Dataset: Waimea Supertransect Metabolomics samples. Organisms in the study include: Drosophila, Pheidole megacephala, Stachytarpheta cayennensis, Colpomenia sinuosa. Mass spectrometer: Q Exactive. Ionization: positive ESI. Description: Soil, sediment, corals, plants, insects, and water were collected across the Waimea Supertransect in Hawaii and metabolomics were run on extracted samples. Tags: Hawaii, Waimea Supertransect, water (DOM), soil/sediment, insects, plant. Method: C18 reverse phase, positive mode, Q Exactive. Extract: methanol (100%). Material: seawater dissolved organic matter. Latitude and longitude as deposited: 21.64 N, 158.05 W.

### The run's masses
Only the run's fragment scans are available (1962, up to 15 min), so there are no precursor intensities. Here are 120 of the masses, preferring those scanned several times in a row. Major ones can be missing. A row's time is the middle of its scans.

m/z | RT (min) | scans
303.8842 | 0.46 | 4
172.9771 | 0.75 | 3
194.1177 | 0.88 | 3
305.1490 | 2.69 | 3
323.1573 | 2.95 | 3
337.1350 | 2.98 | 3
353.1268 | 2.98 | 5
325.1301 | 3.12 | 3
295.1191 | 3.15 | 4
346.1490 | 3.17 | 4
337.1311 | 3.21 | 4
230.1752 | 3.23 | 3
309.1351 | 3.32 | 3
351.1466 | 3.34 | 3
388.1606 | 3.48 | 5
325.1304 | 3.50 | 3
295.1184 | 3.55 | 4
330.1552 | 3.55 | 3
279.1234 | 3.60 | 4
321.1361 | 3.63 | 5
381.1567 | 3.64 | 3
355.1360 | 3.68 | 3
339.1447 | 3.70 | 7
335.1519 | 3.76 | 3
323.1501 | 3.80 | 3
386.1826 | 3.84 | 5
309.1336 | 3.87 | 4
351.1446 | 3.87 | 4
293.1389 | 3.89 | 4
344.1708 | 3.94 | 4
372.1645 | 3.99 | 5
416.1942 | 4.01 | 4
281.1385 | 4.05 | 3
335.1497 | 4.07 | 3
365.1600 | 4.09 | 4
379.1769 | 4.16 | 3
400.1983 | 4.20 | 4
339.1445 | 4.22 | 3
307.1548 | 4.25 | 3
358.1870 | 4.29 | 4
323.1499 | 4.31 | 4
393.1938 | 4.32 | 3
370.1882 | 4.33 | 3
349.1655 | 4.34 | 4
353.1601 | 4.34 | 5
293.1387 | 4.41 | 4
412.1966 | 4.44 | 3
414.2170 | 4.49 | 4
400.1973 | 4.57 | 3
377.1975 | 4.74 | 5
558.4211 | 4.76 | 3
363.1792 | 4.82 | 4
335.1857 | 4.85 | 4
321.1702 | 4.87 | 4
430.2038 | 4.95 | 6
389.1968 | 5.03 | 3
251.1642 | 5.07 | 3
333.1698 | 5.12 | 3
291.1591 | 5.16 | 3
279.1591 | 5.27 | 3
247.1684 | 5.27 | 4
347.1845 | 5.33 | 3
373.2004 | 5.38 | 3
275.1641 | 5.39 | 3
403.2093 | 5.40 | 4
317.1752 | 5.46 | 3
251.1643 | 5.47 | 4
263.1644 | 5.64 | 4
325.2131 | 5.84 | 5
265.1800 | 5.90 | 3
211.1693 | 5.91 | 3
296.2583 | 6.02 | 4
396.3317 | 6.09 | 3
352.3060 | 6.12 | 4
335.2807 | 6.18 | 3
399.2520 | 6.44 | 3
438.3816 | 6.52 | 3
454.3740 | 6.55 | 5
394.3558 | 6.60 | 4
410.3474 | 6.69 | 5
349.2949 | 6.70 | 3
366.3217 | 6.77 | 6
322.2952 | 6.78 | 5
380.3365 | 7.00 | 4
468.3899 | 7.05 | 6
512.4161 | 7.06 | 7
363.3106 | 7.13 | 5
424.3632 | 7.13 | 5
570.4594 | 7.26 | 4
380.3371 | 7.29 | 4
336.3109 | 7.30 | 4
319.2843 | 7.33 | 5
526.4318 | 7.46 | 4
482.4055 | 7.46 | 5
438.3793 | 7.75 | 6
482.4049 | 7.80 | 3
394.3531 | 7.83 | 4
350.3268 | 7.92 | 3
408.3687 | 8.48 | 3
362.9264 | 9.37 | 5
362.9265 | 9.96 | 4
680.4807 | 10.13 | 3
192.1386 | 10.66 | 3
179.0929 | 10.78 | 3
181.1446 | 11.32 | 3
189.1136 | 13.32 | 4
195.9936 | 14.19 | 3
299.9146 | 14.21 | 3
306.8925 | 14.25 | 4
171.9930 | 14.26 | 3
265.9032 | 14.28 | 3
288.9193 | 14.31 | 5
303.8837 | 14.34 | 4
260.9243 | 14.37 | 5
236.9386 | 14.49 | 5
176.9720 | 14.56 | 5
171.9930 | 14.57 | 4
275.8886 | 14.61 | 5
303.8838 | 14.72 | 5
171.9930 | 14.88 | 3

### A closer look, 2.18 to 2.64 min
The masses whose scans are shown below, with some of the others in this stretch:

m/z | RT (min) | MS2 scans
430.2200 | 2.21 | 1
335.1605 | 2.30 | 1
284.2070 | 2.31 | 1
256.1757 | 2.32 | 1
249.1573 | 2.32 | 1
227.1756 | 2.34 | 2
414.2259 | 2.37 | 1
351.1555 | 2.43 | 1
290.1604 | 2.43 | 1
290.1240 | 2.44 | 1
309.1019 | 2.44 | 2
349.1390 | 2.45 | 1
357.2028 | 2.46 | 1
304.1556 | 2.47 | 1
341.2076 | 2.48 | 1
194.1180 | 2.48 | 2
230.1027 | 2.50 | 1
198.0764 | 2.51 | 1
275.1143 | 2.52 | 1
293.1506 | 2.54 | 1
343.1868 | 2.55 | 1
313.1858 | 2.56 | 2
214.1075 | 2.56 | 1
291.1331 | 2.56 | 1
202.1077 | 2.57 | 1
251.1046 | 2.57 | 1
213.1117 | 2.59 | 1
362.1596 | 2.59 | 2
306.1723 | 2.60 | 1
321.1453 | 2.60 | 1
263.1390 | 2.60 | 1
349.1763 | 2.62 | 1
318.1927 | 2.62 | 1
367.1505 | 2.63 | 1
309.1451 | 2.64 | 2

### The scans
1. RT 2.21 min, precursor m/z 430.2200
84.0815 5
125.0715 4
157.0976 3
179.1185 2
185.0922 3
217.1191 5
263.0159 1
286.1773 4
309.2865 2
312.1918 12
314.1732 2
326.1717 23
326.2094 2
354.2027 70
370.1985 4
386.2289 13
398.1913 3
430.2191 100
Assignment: Low-mass fragments fit 125.0715 C6H9N2O+, 84.0815 C5H10N+. No formula scored well. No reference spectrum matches.

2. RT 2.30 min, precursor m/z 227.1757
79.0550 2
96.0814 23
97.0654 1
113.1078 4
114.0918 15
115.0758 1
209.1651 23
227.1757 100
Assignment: Ion formula C12H23N2O2+; adduct and structure open. Estimated probability 0.99.
Assigned peaks: 79.0550: C6H7+ loss of C6H16N2O2; 96.0814: C6H10N+ loss of C6H13NO2; 113.1078: C6H13N2+ loss of C6H10O2; 114.0918: C6H12NO+ loss of C6H11NO; 115.0758: C6H11O2+ loss of C6H12N2; 209.1651: C12H21N2O+ loss of H2O; 227.1757: precursor

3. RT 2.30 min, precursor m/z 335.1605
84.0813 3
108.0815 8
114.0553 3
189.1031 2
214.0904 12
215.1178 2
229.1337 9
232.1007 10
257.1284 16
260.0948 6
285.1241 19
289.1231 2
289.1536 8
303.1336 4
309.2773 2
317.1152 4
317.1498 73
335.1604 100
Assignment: C17H23N2O5+; most likely C17H22N2O5 as [M+H]+. No structure assigned. Estimated probability 0.87.
Assigned peaks: 108.0815: C7H10N+; 114.0553: C5H8NO2+; 229.1337: C14H17N2O+ loss of C3H6O4; 232.1007: C16H12N2+•; 257.1284: C15H17N2O2+ loss of C2H6O3; 285.1241: C16H17N2O3+; 303.1336: C16H19N2O4+ loss of CH4O; 317.1498: C17H21N2O4+ loss of H2O; 335.1604: precursor

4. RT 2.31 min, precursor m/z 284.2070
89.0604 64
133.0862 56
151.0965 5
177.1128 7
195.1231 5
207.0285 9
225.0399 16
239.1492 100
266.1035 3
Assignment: [M+NH4]+ of C12H26O6; best candidate, uncertain: 3,6,9,12,15-Pentaoxaheptadecan-1-ol, CCOCCOCCOCCOCCOCCO. Estimated probability 0.54. Class: Organooxygen compounds.
Candidates for C12H26O6 [M+NH4]+, with the chance of each: 0.54 3,6,9,12,15-Pentaoxaheptadecan-1-ol, CCOCCOCCOCCOCCOCCO; 0.46 something else
Assigned peaks: 89.0604: C4H9O2+; 133.0862: C6H13O3+; 151.0965: C6H15O4+ loss of C6H15NO2; 195.1231: C8H19O5+ loss of C4H11NO; 239.1492: C10H23O6+ loss of C2H7N

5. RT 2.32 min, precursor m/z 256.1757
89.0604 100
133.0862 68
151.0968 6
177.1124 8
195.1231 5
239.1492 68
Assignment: [M+NH4]+ of C10H22O6: pentaethylene glycol, OCCOCCOCCOCCOCCO. Estimated probability 0.91. Class: Organooxygen compounds.
Candidates for C10H22O6 [M+NH4]+, with the chance of each: 0.91 pentaethylene glycol, OCCOCCOCCOCCOCCO; 0.09 something else
Assigned peaks: 89.0604: C4H9O2+; 133.0862: C6H13O3+; 151.0968: C6H15O4+ loss of C4H11NO2; 177.1124: C8H17O4+; 195.1231: C8H19O5+ loss of C2H7NO; 239.1492: C10H23O6+ loss of NH3

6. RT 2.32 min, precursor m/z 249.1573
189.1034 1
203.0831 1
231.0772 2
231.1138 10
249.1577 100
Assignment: Tentative composition C12H22N2NaO2+.

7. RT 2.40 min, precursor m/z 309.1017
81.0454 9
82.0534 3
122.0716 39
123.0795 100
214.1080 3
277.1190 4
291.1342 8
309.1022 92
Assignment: Tentative composition C13H17N4O3S+. Estimated probability 0.66.
Candidates, with the chance of each: 0.30 cycotiamine, CC(=C1CCOC(=O)S1)N(C=O)Cc1cnc(C)nc1N as [M+H]+; 0.06 Cc1ncc(C[n+]2csc(CCOC(=O)O)c2C)c(N)n1 as [M]+ (in silico); 0.64 something else
Assigned peaks: 81.0454: C4H5N2+; 122.0716: C6H8N3+ loss of C7H9NO3S; 123.0795: C6H9N3+•; 309.1022: precursor

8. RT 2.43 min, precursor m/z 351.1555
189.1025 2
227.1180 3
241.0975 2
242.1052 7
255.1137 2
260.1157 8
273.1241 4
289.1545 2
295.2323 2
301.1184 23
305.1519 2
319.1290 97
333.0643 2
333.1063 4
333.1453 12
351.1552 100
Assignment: C17H23N2O6+; most likely C17H22N2O6 as [M+H]+. No structure assigned. Estimated probability 0.86.
Assigned peaks: 273.1241: C15H17N2O3+ loss of C2H6O3; 301.1184: C16H17N2O4+; 319.1290: C16H19N2O5+ loss of CH4O; 333.1453: C17H21N2O5+ loss of H2O; 351.1552: precursor

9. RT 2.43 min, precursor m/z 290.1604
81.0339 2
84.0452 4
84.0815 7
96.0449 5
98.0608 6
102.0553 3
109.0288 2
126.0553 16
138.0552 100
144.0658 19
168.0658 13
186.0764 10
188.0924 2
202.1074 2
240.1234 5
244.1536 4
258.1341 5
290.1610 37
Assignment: C13H24NO6+; most likely C13H23NO6 as [M+H]+. No structure assigned. Estimated probability 0.93. Class: Organooxygen compounds.
Assigned peaks: 84.0452: C4H6NO+; 84.0815: C5H10N+; 96.0449: C5H6NO+ loss of C8H18O5; 98.0608: C5H8NO+ loss of C8H16O5; 126.0553: C6H8NO2+ loss of C7H16O4; 138.0552: C7H8NO2+; 144.0658: C6H10NO3+ loss of C7H14O3; 186.0764: C8H12NO4+ loss of C5H12O2; 240.1234: C12H18NO4+; 258.1341: C12H20NO5+ loss of CH4O; 290.1610: precursor

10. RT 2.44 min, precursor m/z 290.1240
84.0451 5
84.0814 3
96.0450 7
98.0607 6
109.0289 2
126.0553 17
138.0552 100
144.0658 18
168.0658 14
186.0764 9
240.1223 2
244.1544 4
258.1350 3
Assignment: Ion formula C12H20NO7+; adduct and structure open. Estimated probability 1.00.
Assigned peaks: 84.0451: C4H6NO+; 96.0450: C5H6NO+ loss of C7H14O6; 98.0607: C5H8NO+ loss of C7H12O6; 126.0553: C6H8NO2+ loss of C6H12O5; 138.0552: C7H8NO2+ loss of C5H12O5; 144.0658: C6H10NO3+ loss of C6H10O4; 168.0658: C8H10NO3+ loss of C4H10O4; 186.0764: C8H12NO4+ loss of C4H8O3

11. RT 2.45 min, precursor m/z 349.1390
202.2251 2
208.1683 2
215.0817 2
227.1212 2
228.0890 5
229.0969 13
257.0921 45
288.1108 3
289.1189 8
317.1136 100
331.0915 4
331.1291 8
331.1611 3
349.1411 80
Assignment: C17H21N2O6+; most likely C17H20N2O6 as [M+H]+. No structure assigned. Estimated probability 0.95.
Assigned peaks: 229.0969: C13H13N2O2+ loss of C4H8O4; 257.0921: C14H13N2O3+ loss of C3H8O3; 289.1189: C15H17N2O4+ loss of C2H4O2; 317.1136: C16H17N2O5+ loss of CH4O; 331.1291: C17H19N2O5+ loss of H2O; 349.1411: precursor

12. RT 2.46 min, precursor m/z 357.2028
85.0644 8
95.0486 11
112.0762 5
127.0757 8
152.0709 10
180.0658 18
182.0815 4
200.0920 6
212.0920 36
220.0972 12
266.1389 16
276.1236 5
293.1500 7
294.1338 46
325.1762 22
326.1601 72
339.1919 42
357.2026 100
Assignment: Ranked ion formulas (unconfirmed): C17H29N2O6+ 0.61. Top candidate: [M+H]+ of C17H28N2O6. If C17H29N2O6+: fragment formulas: 339.1919 C17H27N2O5+, 326.1601 C16H24NO6+, 325.1762 C16H25N2O5+, 294.1338 C15H20NO5+, 293.1500 C15H21N2O4+, 276.1236 C15H18NO4+, 266.1389 C14H20NO4+, 212.0920 C10H14NO4+, 200.0920 C9H14NO4+, 182.0815 C9H12NO3+, 180.0658 C9H10NO3+, 152.0709 C8H10NO2+, 127.0757 C7H11O2+, 112.0762 C6H10NO+, 95.0486 C6H7O+, 85.0644 C5H9O+. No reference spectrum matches.

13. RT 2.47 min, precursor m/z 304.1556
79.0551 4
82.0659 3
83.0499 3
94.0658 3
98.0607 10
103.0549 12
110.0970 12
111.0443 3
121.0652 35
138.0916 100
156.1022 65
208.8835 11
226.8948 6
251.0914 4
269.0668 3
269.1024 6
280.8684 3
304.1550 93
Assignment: C17H22NO4+; most likely C17H21NO4 as [M+H]+. No structure assigned. Estimated probability 0.96.
Candidates for C17H21NO4 [M+H]+, with the chance of each: 0.05 CN1C2CC(OC(=O)C(O)Cc3ccccc3)CC1C1OC12; 0.04 CN1CCC(OC(=O)C(CO)c2ccccc2)CC1C1=CO1; 0.04 CN1C2CC3CC1C(O3)C2OC(=O)C(CO)c1ccccc1 (in silico); 0.87 something else
Assigned peaks: 79.0551: C6H7+; 98.0607: C5H8NO+; 103.0549: C8H7+; 110.0970: C7H12N+ loss of C10H10O4; 121.0652: C8H9O+ loss of C9H13NO3; 138.0916: C8H12NO+ loss of C9H10O3; 156.1022: C8H14NO2+ loss of C9H8O2; 304.1550: precursor

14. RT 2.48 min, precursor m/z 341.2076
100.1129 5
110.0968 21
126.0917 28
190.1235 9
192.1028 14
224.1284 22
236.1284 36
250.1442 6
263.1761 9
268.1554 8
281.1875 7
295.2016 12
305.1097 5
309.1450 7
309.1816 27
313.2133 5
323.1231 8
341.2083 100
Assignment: Tentative composition C17H29N2O5+. This spectrum alone may not be enough to confirm it. Estimated probability 0.55.
Assigned peaks: 100.1129: C6H14N+; 110.0968: C7H12N+; 126.0917: C7H12NO+; 190.1235: C12H16NO+ loss of C5H13NO4; 192.1028: C11H14NO2+ loss of C6H15NO3; 224.1284: C12H18NO3+ loss of C5H11NO2; 236.1284: C13H18NO3+ loss of C4H11NO2; 250.1442: C14H20NO3+ loss of C3H9NO2; 263.1761: C15H23N2O2+ loss of C2H6O3; 268.1554: C14H22NO4+ loss of C3H7NO; 281.1875: C15H25N2O3+ loss of C2H4O2; 295.2016: C16H27N2O3+ loss of CH2O2; 309.1816: C16H25N2O4+ loss of CH4O; 313.2133: C16H29N2O4+ loss of CO; 341.2083: precursor

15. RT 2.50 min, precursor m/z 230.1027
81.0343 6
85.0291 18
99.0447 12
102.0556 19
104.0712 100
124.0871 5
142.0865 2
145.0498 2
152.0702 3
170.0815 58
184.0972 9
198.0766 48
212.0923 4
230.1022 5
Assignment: C10H16NO5+; most likely C10H15NO5 as [M+H]+. No structure assigned. Estimated probability 0.84.
Assigned peaks: 81.0343: C5H5O+ loss of C5H11NO4; 85.0291: C4H5O2+ loss of C6H11NO3; 99.0447: C5H7O2+ loss of C5H9NO3; 102.0556: C4H8NO2+ loss of C6H8O3; 104.0712: C4H10NO2+ loss of C6H6O3; 170.0815: C8H12NO3+ loss of C2H4O2; 184.0972: C9H14NO3+ loss of CH2O2; 198.0766: C9H12NO4+ loss of CH4O; 212.0923: C10H14NO4+ loss of H2O; 230.1022: precursor

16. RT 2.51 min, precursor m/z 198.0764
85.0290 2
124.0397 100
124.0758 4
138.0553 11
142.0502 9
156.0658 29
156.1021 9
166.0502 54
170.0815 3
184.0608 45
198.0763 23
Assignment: Ion formula C9H12NO4+; adduct and structure open. Estimated probability 1.00.
Assigned peaks: 124.0397: C6H6NO2+ loss of C3H6O2; 124.0758: C7H10NO+ loss of C2H2O3; 138.0553: C7H8NO2+ loss of C2H4O2; 142.0502: C6H8NO3+ loss of C3H4O; 156.0658: C7H10NO3+ loss of C2H2O; 166.0502: C8H8NO3+ loss of CH4O; 184.0608: C8H10NO4+ loss of CH2; 198.0763: precursor

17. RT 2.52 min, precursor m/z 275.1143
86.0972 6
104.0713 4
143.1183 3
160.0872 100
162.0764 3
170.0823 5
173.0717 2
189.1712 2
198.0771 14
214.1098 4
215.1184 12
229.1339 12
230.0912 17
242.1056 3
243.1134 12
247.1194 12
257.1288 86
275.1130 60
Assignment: Tentative composition C12H19O7+. A better scan would help confirm this.

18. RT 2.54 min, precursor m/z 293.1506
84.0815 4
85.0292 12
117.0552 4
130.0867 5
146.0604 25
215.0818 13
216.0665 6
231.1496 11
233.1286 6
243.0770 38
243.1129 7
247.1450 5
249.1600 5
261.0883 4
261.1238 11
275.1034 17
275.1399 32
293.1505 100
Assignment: Tentative composition C15H21N2O4+. A better scan would help confirm this. Estimated probability 0.72.
Assigned peaks: 84.0815: C5H10N+; 85.0292: C4H5O2+; 117.0552: C5H9O3+ loss of C10H12N2O; 130.0867: C6H12NO2+ loss of C9H9NO2; 146.0604: C9H8NO+ loss of C6H13NO3; 215.0818: C12H11N2O2+; 216.0665: C12H10NO3+; 231.1496: C14H19N2O+ loss of CH2O3; 233.1286: C13H17N2O2+ loss of C2H4O2; 243.1129: C14H15N2O2+; 247.1450: C14H19N2O2+ loss of CH2O2; 249.1600: C14H21N2O2+ loss of CO2; 261.1238: C14H17N2O3+ loss of CH4O; 275.1399: C15H19N2O3+ loss of H2O; 293.1505: precursor

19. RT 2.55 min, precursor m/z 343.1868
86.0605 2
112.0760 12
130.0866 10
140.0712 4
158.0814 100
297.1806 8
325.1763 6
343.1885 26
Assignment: Formula C16H26N2O6 ([M+H]+), rings plus double bonds: 5. No structure assigned.
Assigned peaks: 112.0760: C6H10NO+; 130.0866: C6H12NO2+; 158.0814: C7H12NO3+ loss of C9H15NO3; 297.1806: C15H25N2O4+ loss of CH2O2; 325.1763: C16H25N2O5+ loss of H2O; 343.1885: precursor

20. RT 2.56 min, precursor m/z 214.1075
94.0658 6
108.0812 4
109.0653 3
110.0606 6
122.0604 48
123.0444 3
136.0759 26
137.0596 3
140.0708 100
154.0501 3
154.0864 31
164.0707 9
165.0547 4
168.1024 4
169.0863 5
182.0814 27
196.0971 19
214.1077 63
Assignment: C10H16NO4+; most likely C10H15NO4 as [M+H]+. No structure assigned. Estimated probability 0.89.
Assigned peaks: 94.0658: C6H8N+ loss of C4H8O4; 108.0812: C7H10N+ loss of C3H6O4; 110.0606: C6H8NO+ loss of C4H8O3; 122.0604: C7H8NO+ loss of C3H8O3; 136.0759: C8H10NO+ loss of C2H6O3; 140.0708: C7H10NO2+ loss of C3H6O2; 154.0864: C8H12NO2+ loss of C2H4O2; 164.0707: C9H10NO2+; 169.0863: C9H13O3+ loss of CH3NO; 182.0814: C9H12NO3+ loss of CH4O; 196.0971: C10H14NO3+ loss of H2O; 214.1077: precursor

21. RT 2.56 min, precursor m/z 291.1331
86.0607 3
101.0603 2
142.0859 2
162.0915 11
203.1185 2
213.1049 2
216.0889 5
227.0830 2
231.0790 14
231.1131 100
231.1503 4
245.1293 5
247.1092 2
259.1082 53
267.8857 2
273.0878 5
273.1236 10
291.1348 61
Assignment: C15H19N2O4+; most likely C15H18N2O4 as [M+H]+. No structure assigned. Estimated probability 0.76.
Assigned peaks: 162.0915: C10H12NO+ loss of C5H7NO3; 231.1131: C13H15N2O2+ loss of C2H4O2; 245.1293: C14H17N2O2+ loss of CH2O2; 259.1082: C14H15N2O3+ loss of CH4O; 273.1236: C15H17N2O3+ loss of H2O; 291.1348: precursor

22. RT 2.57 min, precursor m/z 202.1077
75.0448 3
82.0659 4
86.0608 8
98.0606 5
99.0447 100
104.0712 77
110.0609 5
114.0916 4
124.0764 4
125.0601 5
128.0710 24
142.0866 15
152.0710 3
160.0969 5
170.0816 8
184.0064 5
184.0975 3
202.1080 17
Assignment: Ion formula C9H16NO4+; adduct and structure open. Estimated probability 1.00.
Assigned peaks: 86.0608: C4H8NO+ loss of C5H8O3; 98.0606: C5H8NO+ loss of C4H8O3; 99.0447: C5H7O2+ loss of C4H9NO2; 104.0712: C4H10NO2+ loss of C5H6O2; 110.0609: C6H8NO+ loss of C3H8O3; 114.0916: C6H12NO+ loss of C3H4O3; 124.0764: C7H10NO+ loss of C2H6O3; 125.0601: C7H9O2+ loss of C2H7NO2; 128.0710: C6H10NO2+ loss of C3H6O2; 142.0866: C7H12NO2+ loss of C2H4O2; 160.0969: C7H14NO3+ loss of C2H2O; 170.0816: C8H12NO3+ loss of CH4O; 202.1080: precursor

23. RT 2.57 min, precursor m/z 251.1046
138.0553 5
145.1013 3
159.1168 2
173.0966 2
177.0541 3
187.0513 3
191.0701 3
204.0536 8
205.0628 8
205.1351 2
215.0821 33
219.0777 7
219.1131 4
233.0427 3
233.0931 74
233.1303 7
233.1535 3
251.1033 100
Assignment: C12H15N2O4+; most likely C12H14N2O4 as [M+H]+. No structure assigned. Estimated probability 0.73.
Assigned peaks: 138.0553: C7H8NO2+ loss of C5H7NO2; 204.0536: C10H8N2O3+•; 215.0821: C12H11N2O2+ loss of 2 H2O; 219.0777: C11H11N2O3+ loss of CH4O; 233.0931: C12H13N2O3+ loss of H2O; 251.1033: precursor

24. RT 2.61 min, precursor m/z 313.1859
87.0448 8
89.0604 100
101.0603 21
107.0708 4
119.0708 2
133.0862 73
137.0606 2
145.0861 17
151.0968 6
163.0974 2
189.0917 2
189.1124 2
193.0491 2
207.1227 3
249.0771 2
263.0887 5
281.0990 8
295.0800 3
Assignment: C13H29O8+; most likely C13H28O8 as [M+H]+. No structure assigned. Estimated probability 0.97.
Candidates for C13H28O8 [M+H]+, with the chance of each: 0.08 OCCOCCOCCOCC(O)COCCOCCO (in silico); 0.06 OCCOCCOCCOCC(CO)OCCOCCO; 0.03 pentaerythritol ethoxylate (3/4 EO/OH), OCCOCC(COCCO)(COCCO)COCCO; 0.83 something else
Assigned peaks: 87.0448: C4H7O2+; 89.0604: C4H9O2+; 101.0603: C5H9O2+; 133.0862: C6H13O3+ loss of C7H16O5; 145.0861: C7H13O3+; 151.0968: C6H15O4+ loss of C7H14O4

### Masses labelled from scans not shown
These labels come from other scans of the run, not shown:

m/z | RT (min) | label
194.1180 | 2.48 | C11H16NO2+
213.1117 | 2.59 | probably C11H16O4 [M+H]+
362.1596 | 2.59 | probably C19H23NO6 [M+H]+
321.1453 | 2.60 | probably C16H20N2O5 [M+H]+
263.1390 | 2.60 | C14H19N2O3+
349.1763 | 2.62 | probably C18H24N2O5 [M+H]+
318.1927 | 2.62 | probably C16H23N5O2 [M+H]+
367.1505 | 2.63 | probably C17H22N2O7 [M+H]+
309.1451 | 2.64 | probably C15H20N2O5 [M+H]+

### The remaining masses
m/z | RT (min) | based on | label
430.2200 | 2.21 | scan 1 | unknown
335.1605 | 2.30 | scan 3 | probably C17H22N2O5 [M+H]+
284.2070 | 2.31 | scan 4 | tentatively 3,6,9,12,15-Pentaoxaheptadecan-1-ol, C12H26O6 [M+NH4]+, usually a lab contaminant
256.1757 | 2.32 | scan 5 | pentaethylene glycol, C10H22O6 [M+NH4]+, usually a lab contaminant
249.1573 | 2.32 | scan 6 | tentatively C12H22N2NaO2+
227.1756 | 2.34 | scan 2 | C12H23N2O2+
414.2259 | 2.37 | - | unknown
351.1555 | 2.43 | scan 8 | probably C17H22N2O6 [M+H]+
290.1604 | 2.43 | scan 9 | probably C13H23NO6 [M+H]+
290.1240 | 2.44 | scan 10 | C12H20NO7+
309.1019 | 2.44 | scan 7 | tentatively C13H17N4O3S+
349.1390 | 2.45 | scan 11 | probably C17H20N2O6 [M+H]+
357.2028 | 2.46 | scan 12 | unknown
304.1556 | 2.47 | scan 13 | probably C17H21NO4 [M+H]+
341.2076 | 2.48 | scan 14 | tentatively C17H29N2O5+
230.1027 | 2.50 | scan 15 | probably C10H15NO5 [M+H]+
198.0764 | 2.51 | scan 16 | C9H12NO4+
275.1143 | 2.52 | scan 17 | tentatively C12H19O7+
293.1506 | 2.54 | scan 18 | tentatively C15H21N2O4+
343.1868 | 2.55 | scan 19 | probably C16H26N2O6 [M+H]+
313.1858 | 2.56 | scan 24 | probably C13H28O8 [M+H]+
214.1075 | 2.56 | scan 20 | probably C10H15NO4 [M+H]+
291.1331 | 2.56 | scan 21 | probably C15H18N2O4 [M+H]+
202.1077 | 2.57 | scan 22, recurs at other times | C9H16NO4+ (perhaps background, or a peak's tail)
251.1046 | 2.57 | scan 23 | probably C12H14N2O4 [M+H]+
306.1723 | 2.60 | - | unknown